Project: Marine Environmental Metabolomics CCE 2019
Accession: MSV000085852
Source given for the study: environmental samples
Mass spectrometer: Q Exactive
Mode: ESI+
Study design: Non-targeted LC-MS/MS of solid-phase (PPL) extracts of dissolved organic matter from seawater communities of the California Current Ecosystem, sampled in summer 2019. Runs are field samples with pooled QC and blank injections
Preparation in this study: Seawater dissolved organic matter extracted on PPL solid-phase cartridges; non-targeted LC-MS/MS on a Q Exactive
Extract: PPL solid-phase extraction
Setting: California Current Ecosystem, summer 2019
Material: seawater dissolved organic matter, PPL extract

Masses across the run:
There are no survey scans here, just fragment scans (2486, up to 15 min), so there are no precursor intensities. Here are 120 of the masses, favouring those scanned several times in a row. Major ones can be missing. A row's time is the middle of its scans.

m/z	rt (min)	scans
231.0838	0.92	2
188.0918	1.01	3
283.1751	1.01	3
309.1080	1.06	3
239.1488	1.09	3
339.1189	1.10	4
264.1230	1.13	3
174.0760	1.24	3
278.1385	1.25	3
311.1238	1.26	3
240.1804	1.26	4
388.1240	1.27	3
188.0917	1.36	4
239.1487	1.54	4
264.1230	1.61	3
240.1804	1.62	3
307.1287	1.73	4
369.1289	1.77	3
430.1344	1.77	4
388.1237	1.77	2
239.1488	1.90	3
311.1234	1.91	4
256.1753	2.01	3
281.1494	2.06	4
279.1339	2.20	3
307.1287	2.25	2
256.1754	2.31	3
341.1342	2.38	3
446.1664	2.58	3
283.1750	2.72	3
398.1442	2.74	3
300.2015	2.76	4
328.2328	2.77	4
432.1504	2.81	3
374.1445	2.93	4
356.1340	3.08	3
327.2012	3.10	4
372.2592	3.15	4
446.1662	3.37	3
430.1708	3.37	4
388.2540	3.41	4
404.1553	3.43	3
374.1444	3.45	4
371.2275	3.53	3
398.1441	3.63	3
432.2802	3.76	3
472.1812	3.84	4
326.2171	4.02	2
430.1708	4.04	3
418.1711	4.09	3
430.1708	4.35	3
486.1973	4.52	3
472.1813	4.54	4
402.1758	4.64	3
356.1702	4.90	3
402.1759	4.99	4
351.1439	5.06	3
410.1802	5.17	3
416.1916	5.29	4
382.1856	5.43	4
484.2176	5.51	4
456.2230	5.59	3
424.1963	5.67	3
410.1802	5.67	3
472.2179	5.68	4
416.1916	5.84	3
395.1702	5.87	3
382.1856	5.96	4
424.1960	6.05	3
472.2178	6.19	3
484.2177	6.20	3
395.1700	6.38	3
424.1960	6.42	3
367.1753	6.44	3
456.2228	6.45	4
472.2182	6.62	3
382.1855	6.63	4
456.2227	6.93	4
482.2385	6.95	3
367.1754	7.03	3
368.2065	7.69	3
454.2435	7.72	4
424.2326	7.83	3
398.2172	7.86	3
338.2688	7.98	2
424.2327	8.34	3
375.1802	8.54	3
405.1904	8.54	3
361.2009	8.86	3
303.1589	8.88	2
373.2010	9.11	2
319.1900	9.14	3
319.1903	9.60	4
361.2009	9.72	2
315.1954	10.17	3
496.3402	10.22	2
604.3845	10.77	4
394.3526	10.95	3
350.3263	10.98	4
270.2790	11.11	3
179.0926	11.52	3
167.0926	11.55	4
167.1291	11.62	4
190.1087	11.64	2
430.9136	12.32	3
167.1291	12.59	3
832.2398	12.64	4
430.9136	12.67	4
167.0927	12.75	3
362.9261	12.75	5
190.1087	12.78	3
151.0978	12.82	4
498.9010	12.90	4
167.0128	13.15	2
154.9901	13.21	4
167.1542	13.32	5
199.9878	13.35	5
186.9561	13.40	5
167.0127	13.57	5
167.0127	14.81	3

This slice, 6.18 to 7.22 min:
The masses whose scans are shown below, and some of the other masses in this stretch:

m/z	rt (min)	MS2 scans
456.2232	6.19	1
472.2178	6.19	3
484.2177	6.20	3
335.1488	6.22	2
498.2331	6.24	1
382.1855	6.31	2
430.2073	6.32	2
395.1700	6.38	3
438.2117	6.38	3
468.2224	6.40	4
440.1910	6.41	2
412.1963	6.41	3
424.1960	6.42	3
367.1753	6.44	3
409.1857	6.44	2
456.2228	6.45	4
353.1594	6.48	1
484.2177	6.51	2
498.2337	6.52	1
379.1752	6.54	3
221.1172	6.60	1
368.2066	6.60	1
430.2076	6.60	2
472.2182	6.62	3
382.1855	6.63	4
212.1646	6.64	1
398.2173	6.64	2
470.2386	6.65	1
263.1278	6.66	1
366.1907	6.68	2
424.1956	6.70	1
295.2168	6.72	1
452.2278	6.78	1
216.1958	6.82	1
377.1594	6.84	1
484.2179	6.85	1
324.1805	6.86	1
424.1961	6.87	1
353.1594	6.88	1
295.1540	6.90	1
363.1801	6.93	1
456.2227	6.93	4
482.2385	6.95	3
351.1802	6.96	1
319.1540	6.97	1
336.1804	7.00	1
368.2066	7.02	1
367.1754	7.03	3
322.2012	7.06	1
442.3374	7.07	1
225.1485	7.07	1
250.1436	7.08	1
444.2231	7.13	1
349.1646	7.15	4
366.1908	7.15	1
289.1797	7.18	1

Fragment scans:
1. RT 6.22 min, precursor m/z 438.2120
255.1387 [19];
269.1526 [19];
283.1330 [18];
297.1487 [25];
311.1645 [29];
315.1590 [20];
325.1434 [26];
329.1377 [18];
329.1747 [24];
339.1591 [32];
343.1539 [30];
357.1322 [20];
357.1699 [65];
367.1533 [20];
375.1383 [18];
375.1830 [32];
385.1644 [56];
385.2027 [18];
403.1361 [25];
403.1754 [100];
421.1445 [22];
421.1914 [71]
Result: Ion C22H32NO8+, likely [M+NH4]+ of C22H28O8; structure open.

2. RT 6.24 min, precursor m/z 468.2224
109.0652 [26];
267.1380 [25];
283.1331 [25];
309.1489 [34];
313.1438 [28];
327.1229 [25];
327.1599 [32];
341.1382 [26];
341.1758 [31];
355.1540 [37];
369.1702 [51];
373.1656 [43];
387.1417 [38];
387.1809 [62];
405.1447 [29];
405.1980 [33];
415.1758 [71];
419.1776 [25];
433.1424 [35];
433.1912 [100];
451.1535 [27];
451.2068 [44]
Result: Ion C23H34NO9+, likely [M+NH4]+ of C23H30O9; structure open.

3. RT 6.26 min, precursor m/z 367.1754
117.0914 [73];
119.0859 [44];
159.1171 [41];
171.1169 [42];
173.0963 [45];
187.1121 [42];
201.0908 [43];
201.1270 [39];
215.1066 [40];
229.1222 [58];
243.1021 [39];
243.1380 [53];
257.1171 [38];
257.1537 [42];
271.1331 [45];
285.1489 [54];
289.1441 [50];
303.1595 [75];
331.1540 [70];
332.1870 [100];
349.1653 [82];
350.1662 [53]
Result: Ion C19H27O7+, likely [M+H]+ of C19H26O7; structure open.
Peak assignments: m/z 349.1653 C19H25O6+ | m/z 331.1540 C19H23O5+ | m/z 303.1595 C18H23O4+ | m/z 289.1441 C17H21O4+ | m/z 285.1489 C18H21O3+ | m/z 271.1331 C17H19O3+ | m/z 257.1537 C17H21O2+ | m/z 257.1171 C16H17O3+ | m/z 243.1380 C16H19O2+ | m/z 229.1222 C15H17O2+ | m/z 215.1066 C14H15O2+ | m/z 201.0908 C13H13O2+ | m/z 187.1121 C13H15O+ | m/z 171.1169 C13H15+ | m/z 159.1171 C12H15+ | m/z 119.0859 C9H11+ | m/z 117.0914 C6H13O2+

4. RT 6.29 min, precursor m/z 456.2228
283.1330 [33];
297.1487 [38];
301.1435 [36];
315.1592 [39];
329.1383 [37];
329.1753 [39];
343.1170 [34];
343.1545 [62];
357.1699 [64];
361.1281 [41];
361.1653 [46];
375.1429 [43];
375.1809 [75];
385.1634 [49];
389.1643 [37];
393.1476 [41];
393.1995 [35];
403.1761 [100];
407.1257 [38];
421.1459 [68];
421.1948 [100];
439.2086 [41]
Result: The ion is C22H34NO9+.

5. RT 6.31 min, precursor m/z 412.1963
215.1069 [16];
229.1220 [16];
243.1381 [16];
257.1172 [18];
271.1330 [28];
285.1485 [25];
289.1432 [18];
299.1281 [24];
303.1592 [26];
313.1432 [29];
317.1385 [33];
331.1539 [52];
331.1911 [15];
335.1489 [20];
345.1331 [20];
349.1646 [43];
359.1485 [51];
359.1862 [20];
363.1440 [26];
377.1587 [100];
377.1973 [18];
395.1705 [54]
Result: Ion C20H30NO8+, likely [M+NH4]+ of C20H26O8; structure open.

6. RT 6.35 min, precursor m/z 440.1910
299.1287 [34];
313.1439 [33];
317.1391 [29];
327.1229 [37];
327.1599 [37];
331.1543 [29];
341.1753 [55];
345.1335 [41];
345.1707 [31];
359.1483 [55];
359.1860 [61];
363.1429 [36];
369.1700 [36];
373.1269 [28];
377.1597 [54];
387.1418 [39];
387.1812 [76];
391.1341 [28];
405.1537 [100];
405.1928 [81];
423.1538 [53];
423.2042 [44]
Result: Ion C21H30NO9+, likely [M+NH4]+ of C21H26O9; structure open.

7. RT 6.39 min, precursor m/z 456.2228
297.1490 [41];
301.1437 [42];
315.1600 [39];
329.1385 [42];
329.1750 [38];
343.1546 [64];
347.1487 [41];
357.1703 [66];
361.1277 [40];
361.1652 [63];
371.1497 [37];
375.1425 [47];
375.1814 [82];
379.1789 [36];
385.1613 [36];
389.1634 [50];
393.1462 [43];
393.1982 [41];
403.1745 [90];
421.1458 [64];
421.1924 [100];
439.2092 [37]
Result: Ion C22H34NO9+, likely [M+NH4]+ of C22H30O9; structure open.

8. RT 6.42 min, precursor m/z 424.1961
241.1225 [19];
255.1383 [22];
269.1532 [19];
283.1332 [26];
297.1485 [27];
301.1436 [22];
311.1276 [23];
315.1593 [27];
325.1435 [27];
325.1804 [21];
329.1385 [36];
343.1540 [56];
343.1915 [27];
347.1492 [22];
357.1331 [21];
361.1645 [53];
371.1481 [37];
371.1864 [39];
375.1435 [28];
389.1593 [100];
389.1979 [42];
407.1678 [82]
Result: Ion C21H30NO8+, likely [M+NH4]+ of C21H26O8; structure open.

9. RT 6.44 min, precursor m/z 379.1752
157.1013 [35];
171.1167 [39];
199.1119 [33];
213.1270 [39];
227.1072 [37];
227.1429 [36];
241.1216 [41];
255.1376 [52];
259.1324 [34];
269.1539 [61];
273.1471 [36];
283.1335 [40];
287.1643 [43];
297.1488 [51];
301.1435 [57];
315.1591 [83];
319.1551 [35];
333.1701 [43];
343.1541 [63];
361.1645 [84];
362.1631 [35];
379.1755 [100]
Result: Ion C20H27O7+, likely [M+H]+ of C20H26O7; structure open.
Peak assignments: m/z 379.1755 C20H27O7+ precursor | m/z 343.1541 C20H23O5+ | m/z 333.1701 C19H25O5+ | m/z 319.1551 C18H23O5+ | m/z 315.1591 C19H23O4+ | m/z 301.1435 C18H21O4+ | m/z 297.1488 C19H21O3+ | m/z 287.1643 C18H23O3+ | m/z 283.1335 C18H19O3+ | m/z 269.1539 C18H21O2+ | m/z 227.1429 C16H19O+ | m/z 227.1072 C15H15O2+ | m/z 199.1119 C14H15O+ | m/z 171.1167 C13H15+ | m/z 157.1013 C12H13+

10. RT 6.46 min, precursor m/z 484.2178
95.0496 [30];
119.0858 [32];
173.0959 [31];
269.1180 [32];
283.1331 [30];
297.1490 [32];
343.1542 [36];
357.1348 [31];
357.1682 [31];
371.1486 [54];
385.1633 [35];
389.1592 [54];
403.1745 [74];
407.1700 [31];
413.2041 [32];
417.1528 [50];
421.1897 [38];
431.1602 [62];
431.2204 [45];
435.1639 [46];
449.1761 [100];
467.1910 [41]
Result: Ion C23H34NO10+, likely [M+NH4]+ of C23H30O10; structure open.

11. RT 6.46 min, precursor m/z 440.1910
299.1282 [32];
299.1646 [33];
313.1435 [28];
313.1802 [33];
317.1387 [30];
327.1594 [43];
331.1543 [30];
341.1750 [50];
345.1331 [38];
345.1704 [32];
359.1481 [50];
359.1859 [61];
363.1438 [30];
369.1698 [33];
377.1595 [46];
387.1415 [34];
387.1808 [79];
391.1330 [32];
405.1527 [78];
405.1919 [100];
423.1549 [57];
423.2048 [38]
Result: Ion C21H30NO9+, likely [M+NH4]+ of C21H26O9; structure open.

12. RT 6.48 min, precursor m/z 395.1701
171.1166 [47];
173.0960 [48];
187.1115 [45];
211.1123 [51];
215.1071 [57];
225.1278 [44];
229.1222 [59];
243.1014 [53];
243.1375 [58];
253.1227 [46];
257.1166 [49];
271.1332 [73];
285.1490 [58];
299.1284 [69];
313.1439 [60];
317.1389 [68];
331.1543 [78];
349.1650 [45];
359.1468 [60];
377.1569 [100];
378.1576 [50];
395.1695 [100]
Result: Ion C20H27O8+, likely [M+H]+ of C20H26O8; structure open.
Peak assignments: m/z 395.1695 C20H27O8+ precursor | m/z 349.1650 C19H25O6+ | m/z 331.1543 C19H23O5+ | m/z 317.1389 C18H21O5+ | m/z 313.1439 C19H21O4+ | m/z 299.1284 C18H19O4+ | m/z 285.1490 C18H21O3+ | m/z 271.1332 C17H19O3+ | m/z 253.1227 C17H17O2+ | m/z 229.1222 C15H17O2+ | m/z 225.1278 C16H17O+ | m/z 215.1071 C14H15O2+ | m/z 211.1123 C15H15O+ | m/z 187.1115 C13H15O+ | m/z 171.1166 C13H15+

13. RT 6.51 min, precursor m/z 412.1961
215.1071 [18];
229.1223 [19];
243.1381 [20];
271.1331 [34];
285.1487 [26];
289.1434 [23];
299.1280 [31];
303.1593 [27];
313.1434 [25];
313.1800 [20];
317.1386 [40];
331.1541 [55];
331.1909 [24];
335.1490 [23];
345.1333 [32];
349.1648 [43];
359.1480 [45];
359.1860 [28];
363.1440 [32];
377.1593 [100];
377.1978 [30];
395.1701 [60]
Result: Ion C20H30NO8+, likely [M+NH4]+ of C20H26O8; structure open.
Peak assignments: m/z 395.1701 C20H27O8+ | m/z 363.1440 C19H23O7+ | m/z 349.1648 C19H25O6+ | m/z 345.1333 C19H21O6+ | m/z 335.1490 C18H23O6+ | m/z 331.1541 C19H23O5+ | m/z 317.1386 C18H21O5+ | m/z 303.1593 C18H23O4+ | m/z 299.1280 C18H19O4+ | m/z 289.1434 C17H21O4+ | m/z 285.1487 C18H21O3+ | m/z 271.1331 C17H19O3+ | m/z 243.1381 C16H19O2+ | m/z 229.1223 C15H17O2+ | m/z 215.1071 C14H15O2+

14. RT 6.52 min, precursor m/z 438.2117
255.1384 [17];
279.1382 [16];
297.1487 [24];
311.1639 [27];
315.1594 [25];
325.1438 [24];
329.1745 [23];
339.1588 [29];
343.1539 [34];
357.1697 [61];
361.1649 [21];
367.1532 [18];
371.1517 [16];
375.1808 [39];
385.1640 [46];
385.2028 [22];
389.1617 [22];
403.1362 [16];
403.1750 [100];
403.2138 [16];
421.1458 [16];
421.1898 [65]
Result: Ion C22H32NO8+, likely [M+NH4]+ of C22H28O8; structure open.

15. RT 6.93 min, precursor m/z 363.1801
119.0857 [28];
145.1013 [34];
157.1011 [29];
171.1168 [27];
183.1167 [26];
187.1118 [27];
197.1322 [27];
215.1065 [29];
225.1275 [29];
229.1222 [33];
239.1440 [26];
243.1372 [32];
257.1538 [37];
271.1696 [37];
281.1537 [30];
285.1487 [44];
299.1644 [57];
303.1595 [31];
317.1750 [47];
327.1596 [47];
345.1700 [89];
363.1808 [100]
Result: The ion is C20H27O6+.
Peak assignments: m/z 363.1808 C20H27O6+ precursor | m/z 345.1700 C20H25O5+ | m/z 327.1596 C20H23O4+ | m/z 317.1750 C19H25O4+ | m/z 303.1595 C18H23O4+ | m/z 299.1644 C19H23O3+ | m/z 285.1487 C18H21O3+ | m/z 281.1537 C19H21O2+ | m/z 271.1696 C18H23O2+ | m/z 257.1538 C17H21O2+ | m/z 239.1440 C17H19O+ | m/z 229.1222 C15H17O2+ | m/z 225.1275 C16H17O+ | m/z 215.1065 C14H15O2+ | m/z 197.1322 C15H17+ | m/z 187.1118 C13H15O+ | m/z 183.1167 C14H15+ | m/z 171.1168 C13H15+ | m/z 157.1011 C12H13+ | m/z 145.1013 C11H13+ | m/z 119.0857 C9H11+

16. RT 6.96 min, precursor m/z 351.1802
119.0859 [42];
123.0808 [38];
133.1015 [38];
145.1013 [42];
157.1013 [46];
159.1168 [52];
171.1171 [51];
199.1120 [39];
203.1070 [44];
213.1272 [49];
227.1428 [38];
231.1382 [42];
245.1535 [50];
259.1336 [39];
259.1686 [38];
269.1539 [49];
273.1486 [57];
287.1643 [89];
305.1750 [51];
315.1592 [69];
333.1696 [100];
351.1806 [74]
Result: The ion is C19H27O6+.
Peak assignments: m/z 351.1806 C19H27O6+ precursor | m/z 333.1696 C19H25O5+ | m/z 315.1592 C19H23O4+ | m/z 305.1750 C18H25O4+ | m/z 287.1643 C18H23O3+ | m/z 273.1486 C17H21O3+ | m/z 269.1539 C18H21O2+ | m/z 259.1336 C16H19O3+ | m/z 245.1535 C16H21O2+ | m/z 231.1382 C15H19O2+ | m/z 213.1272 C15H17O+ | m/z 203.1070 C13H15O2+ | m/z 199.1120 C14H15O+ | m/z 171.1171 C13H15+ | m/z 159.1168 C12H15+ | m/z 157.1013 C12H13+ | m/z 145.1013 C11H13+ | m/z 133.1015 C10H13+ | m/z 123.0808 C8H11O+ | m/z 119.0859 C9H11+

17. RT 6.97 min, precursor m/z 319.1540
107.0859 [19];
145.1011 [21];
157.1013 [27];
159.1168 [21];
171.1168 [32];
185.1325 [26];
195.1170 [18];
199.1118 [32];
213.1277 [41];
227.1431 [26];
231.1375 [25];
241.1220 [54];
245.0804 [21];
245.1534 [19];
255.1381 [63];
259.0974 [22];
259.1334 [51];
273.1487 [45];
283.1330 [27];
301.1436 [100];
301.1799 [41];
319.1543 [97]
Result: The ion is C18H23O5+.
Peak assignments: m/z 319.1543 C18H23O5+ precursor | m/z 301.1436 C18H21O4+ | m/z 283.1330 C18H19O3+ | m/z 273.1487 C17H21O3+ | m/z 259.1334 C16H19O3+ | m/z 259.0974 C15H15O4+ | m/z 255.1381 C17H19O2+ | m/z 227.1431 C16H19O+ | m/z 213.1277 C15H17O+ | m/z 199.1118 C14H15O+ | m/z 195.1170 C15H15+ | m/z 185.1325 C14H17+ | m/z 171.1168 C13H15+ | m/z 159.1168 C12H15+ | m/z 157.1013 C12H13+ | m/z 145.1011 C11H13+ | m/z 107.0859 C8H11+

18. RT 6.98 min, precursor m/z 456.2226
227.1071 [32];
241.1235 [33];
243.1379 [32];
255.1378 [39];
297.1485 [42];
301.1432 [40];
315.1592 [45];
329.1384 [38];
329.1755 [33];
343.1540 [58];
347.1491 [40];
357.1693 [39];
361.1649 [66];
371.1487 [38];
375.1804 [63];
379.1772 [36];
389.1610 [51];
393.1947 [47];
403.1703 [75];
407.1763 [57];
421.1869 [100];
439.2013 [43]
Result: Ion C22H34NO9+, likely [M+NH4]+ of C22H30O9; structure open.
Peak assignments: m/z 421.1869 C22H29O8+ | m/z 389.1610 C21H25O7+ | m/z 379.1772 C20H27O7+ | m/z 375.1804 C21H27O6+ | m/z 361.1649 C20H25O6+ | m/z 347.1491 C19H23O6+ | m/z 343.1540 C20H23O5+ | m/z 329.1755 C20H25O4+ | m/z 329.1384 C19H21O5+ | m/z 315.1592 C19H23O4+ | m/z 297.1485 C19H21O3+ | m/z 243.1379 C16H19O2+ | m/z 241.1235 C16H17O2+ | m/z 227.1071 C15H15O2+

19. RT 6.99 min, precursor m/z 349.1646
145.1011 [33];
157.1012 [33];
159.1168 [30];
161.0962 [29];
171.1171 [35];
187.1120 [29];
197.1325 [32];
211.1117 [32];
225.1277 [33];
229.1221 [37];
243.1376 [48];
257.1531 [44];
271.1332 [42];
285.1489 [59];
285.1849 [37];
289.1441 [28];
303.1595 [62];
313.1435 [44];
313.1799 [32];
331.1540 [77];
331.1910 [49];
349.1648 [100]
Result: The ion is C19H25O6+.
Peak assignments: m/z 349.1648 C19H25O6+ precursor | m/z 331.1540 C19H23O5+ | m/z 313.1435 C19H21O4+ | m/z 303.1595 C18H23O4+ | m/z 289.1441 C17H21O4+ | m/z 285.1489 C18H21O3+ | m/z 271.1332 C17H19O3+ | m/z 225.1277 C16H17O+ | m/z 211.1117 C15H15O+ | m/z 197.1325 C15H17+ | m/z 187.1120 C13H15O+ | m/z 171.1171 C13H15+ | m/z 161.0962 C11H13O+ | m/z 159.1168 C12H15+ | m/z 157.1012 C12H13+ | m/z 145.1011 C11H13+

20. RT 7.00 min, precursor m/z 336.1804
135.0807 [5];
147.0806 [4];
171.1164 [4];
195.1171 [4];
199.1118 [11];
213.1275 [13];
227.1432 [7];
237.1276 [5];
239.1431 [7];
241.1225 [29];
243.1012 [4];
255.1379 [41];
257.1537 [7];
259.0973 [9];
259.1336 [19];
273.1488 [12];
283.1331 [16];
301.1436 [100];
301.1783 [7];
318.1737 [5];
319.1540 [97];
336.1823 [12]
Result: Ion C18H26NO5+, likely [M+NH4]+ of C18H22O5; structure open.
Peak assignments: m/z 336.1823 C18H26NO5+ precursor | m/z 319.1540 C18H23O5+ | m/z 301.1436 C18H21O4+ | m/z 283.1331 C18H19O3+ | m/z 273.1488 C17H21O3+ | m/z 259.1336 C16H19O3+ | m/z 259.0973 C15H15O4+ | m/z 257.1537 C17H21O2+ | m/z 255.1379 C17H19O2+ | m/z 241.1225 C16H17O2+ | m/z 239.1431 C17H19O+ | m/z 237.1276 C17H17O+ | m/z 227.1432 C16H19O+ | m/z 213.1275 C15H17O+ | m/z 199.1118 C14H15O+ | m/z 147.0806 C10H11O+ | m/z 135.0807 C9H11O+

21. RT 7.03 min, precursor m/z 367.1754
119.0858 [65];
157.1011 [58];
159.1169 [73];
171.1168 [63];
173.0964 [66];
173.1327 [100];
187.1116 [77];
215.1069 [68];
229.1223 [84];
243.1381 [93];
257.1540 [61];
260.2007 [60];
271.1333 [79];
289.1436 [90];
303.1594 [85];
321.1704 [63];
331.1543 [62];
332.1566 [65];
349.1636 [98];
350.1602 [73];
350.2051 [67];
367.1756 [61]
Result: The ion is C19H27O7+.
Peak assignments: m/z 367.1756 C19H27O7+ precursor | m/z 331.1543 C19H23O5+ | m/z 321.1704 C18H25O5+ | m/z 303.1594 C18H23O4+ | m/z 289.1436 C17H21O4+ | m/z 271.1333 C17H19O3+ | m/z 257.1540 C17H21O2+ | m/z 243.1381 C16H19O2+ | m/z 229.1223 C15H17O2+ | m/z 215.1069 C14H15O2+ | m/z 187.1116 C13H15O+ | m/z 173.1327 C13H17+ | m/z 171.1168 C13H15+ | m/z 159.1169 C12H15+ | m/z 157.1011 C12H13+ | m/z 119.0858 C9H11+

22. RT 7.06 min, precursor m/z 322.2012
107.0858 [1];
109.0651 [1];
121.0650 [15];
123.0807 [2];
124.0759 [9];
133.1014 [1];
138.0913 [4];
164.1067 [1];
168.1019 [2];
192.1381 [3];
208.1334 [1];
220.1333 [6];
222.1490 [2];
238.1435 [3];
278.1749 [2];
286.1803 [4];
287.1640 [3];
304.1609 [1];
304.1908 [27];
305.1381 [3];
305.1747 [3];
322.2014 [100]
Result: The ion is C18H28NO4+.
Peak assignments: m/z 322.2014 C18H28NO4+ precursor | m/z 305.1747 C18H25O4+ | m/z 304.1908 C18H26NO3+ | m/z 286.1803 C18H24NO2+ | m/z 222.1490 C13H20NO2+ | m/z 220.1333 C13H18NO2+ | m/z 208.1334 C12H18NO2+ | m/z 192.1381 C12H18NO+ | m/z 168.1019 C9H14NO2+ | m/z 164.1067 C10H14NO+ | m/z 138.0913 C8H12NO+ | m/z 133.1014 C10H13+ | m/z 124.0759 C7H10NO+ | m/z 123.0807 C8H11O+ | m/z 121.0650 C8H9O+ | m/z 109.0651 C7H9O+ | m/z 107.0858 C8H11+

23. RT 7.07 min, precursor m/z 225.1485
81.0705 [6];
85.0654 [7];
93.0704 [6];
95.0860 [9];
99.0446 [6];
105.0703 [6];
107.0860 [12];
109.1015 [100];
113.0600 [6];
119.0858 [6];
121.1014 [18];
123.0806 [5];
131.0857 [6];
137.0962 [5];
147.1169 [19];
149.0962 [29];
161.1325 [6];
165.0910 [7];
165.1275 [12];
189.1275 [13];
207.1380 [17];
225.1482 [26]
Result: Ion C13H21O3+, likely [M+H]+ of C13H20O3; structure open.
Peak assignments: m/z 225.1482 C13H21O3+ precursor | m/z 207.1380 C13H19O2+ | m/z 189.1275 C13H17O+ | m/z 165.1275 C11H17O+ | m/z 165.0910 C10H13O2+ | m/z 161.1325 C12H17+ | m/z 149.0962 C10H13O+ | m/z 147.1169 C11H15+ | m/z 137.0962 C9H13O+ | m/z 131.0857 C10H11+ | m/z 123.0806 C8H11O+ | m/z 121.1014 C9H13+ | m/z 119.0858 C9H11+ | m/z 113.0600 C6H9O2+ | m/z 109.1015 C8H13+ | m/z 107.0860 C8H11+ | m/z 105.0703 C8H9+ | m/z 99.0446 C5H7O2+ | m/z 95.0860 C7H11+ | m/z 93.0704 C7H9+ | m/z 85.0654 C5H9O+ | m/z 81.0705 C6H9+

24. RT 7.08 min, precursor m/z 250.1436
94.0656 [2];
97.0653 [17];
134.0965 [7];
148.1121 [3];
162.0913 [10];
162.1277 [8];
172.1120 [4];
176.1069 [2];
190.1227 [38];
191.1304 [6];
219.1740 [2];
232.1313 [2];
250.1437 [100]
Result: The ion is C14H20NO3+.
Peak assignments: m/z 250.1437 C14H20NO3+ precursor | m/z 191.1304 C12H17NO+• | m/z 190.1227 C12H16NO+ | m/z 176.1069 C11H14NO+ | m/z 172.1120 C12H14N+ | m/z 162.1277 C11H16N+ | m/z 162.0913 C10H12NO+ | m/z 148.1121 C10H14N+ | m/z 134.0965 C9H12N+ | m/z 97.0653 C6H9O+ | m/z 94.0656 C6H8N+

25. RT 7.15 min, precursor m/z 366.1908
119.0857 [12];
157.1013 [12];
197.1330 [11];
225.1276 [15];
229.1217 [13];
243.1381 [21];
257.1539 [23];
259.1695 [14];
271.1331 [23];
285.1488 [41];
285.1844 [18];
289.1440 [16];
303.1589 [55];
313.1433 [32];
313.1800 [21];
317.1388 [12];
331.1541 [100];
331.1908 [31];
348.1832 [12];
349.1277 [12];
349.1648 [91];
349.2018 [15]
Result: Ion C19H28NO6+, likely [M+NH4]+ of C19H24O6; structure open.
Peak assignments: m/z 349.1648 C19H25O6+ | m/z 331.1541 C19H23O5+ | m/z 317.1388 C18H21O5+ | m/z 289.1440 C17H21O4+ | m/z 285.1488 C18H21O3+ | m/z 271.1331 C17H19O3+ | m/z 259.1695 C17H23O2+ | m/z 257.1539 C17H21O2+ | m/z 243.1381 C16H19O2+ | m/z 225.1276 C16H17O+ | m/z 197.1330 C15H17+ | m/z 157.1013 C12H13+ | m/z 119.0857 C9H11+

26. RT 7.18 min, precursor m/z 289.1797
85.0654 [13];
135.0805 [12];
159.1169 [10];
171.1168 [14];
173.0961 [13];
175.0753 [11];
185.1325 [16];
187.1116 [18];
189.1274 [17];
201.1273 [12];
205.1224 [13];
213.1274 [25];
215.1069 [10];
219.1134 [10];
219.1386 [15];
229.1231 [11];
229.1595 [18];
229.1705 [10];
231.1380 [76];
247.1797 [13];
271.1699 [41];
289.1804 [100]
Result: The ion is C18H25O3+.
Peak assignments: m/z 289.1804 C18H25O3+ precursor | m/z 271.1699 C18H23O2+ | m/z 231.1380 C15H19O2+ | m/z 229.1595 C16H21O+ | m/z 229.1231 C15H17O2+ | m/z 219.1386 C14H19O2+ | m/z 215.1069 C14H15O2+ | m/z 213.1274 C15H17O+ | m/z 205.1224 C13H17O2+ | m/z 201.1273 C14H17O+ | m/z 189.1274 C13H17O+ | m/z 187.1116 C13H15O+ | m/z 185.1325 C14H17+ | m/z 175.0753 C11H11O2+ | m/z 171.1168 C13H15+ | m/z 159.1169 C12H15+ | m/z 135.0805 C9H11O+ | m/z 85.0654 C5H9O+

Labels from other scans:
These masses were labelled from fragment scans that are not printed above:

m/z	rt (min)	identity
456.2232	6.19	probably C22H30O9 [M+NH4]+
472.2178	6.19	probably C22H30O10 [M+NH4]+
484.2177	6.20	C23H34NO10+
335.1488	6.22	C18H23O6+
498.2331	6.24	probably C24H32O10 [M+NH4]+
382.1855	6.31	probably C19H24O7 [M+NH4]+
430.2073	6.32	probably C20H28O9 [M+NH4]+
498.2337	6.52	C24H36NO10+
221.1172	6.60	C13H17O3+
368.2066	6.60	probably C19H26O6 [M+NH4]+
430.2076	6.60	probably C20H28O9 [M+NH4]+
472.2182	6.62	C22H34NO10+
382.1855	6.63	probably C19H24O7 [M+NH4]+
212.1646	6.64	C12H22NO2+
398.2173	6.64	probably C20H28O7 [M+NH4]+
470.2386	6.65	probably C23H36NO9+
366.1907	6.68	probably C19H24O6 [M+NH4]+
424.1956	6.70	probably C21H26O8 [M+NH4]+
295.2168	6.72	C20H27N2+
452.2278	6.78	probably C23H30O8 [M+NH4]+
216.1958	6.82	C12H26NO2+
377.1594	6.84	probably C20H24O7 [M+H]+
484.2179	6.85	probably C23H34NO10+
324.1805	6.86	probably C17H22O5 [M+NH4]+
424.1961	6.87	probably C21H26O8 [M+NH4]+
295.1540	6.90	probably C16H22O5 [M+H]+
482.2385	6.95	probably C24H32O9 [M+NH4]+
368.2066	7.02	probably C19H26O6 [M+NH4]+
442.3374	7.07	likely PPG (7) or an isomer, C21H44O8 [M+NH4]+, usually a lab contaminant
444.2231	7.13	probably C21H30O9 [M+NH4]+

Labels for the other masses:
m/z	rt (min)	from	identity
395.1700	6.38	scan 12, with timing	probably [M+H-H2O]+ of the molecule that gives 430.2073 (C20H28O9)
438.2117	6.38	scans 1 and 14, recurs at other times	probably C22H28O8 [M+NH4]+ (perhaps background, or a peak's tail)
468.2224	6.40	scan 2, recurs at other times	probably C23H30O9 [M+NH4]+ (perhaps background, or a peak's tail)
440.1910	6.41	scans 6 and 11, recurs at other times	probably C21H26O9 [M+NH4]+ (perhaps background, or a peak's tail)
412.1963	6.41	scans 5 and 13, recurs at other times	probably C20H26O8 [M+NH4]+ (perhaps background, or a peak's tail)
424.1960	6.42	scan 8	probably C21H26O8 [M+NH4]+
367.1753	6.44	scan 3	probably C19H26O7 [M+H]+
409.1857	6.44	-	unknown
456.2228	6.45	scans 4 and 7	probably C22H30O9 [M+NH4]+
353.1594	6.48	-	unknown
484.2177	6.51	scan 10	probably C23H30O10 [M+NH4]+
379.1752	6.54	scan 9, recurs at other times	probably C20H26O7 [M+H]+ (perhaps background, or a peak's tail)
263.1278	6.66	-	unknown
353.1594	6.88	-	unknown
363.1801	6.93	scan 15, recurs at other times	C20H27O6+ (perhaps background, or a peak's tail)
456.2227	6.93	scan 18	probably C22H30O9 [M+NH4]+
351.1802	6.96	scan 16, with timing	probably [M+H]+ of the molecule that gives 368.2066 (C19H26O6)
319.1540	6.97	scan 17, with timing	probably [M+H]+ of the molecule that gives 336.1804 (C18H22O5)
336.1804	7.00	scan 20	probably C18H22O5 [M+NH4]+
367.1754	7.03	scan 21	C19H27O7+
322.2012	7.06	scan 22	C18H28NO4+
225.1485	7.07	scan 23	probably C13H20O3 [M+H]+
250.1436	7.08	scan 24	C14H20NO3+
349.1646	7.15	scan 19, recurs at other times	C19H25O6+ (perhaps background, or a peak's tail)
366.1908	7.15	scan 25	probably C19H24O6 [M+NH4]+
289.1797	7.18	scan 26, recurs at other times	C18H25O3+ (perhaps background, or a peak's tail)

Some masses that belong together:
- At 6.32 min, 2 masses probably come from one molecule, C20H28O9: 430.2073 [M+NH4]+ and 395.1700 [M+H-H2O]+.
- At 7.00 min, 2 masses probably come from one molecule, C18H22O5: 336.1804 [M+NH4]+ and 319.1540 [M+H]+.
- At 7.02 min, 2 masses probably come from one molecule, C19H26O6: 368.2066 [M+NH4]+ and 351.1802 [M+H]+.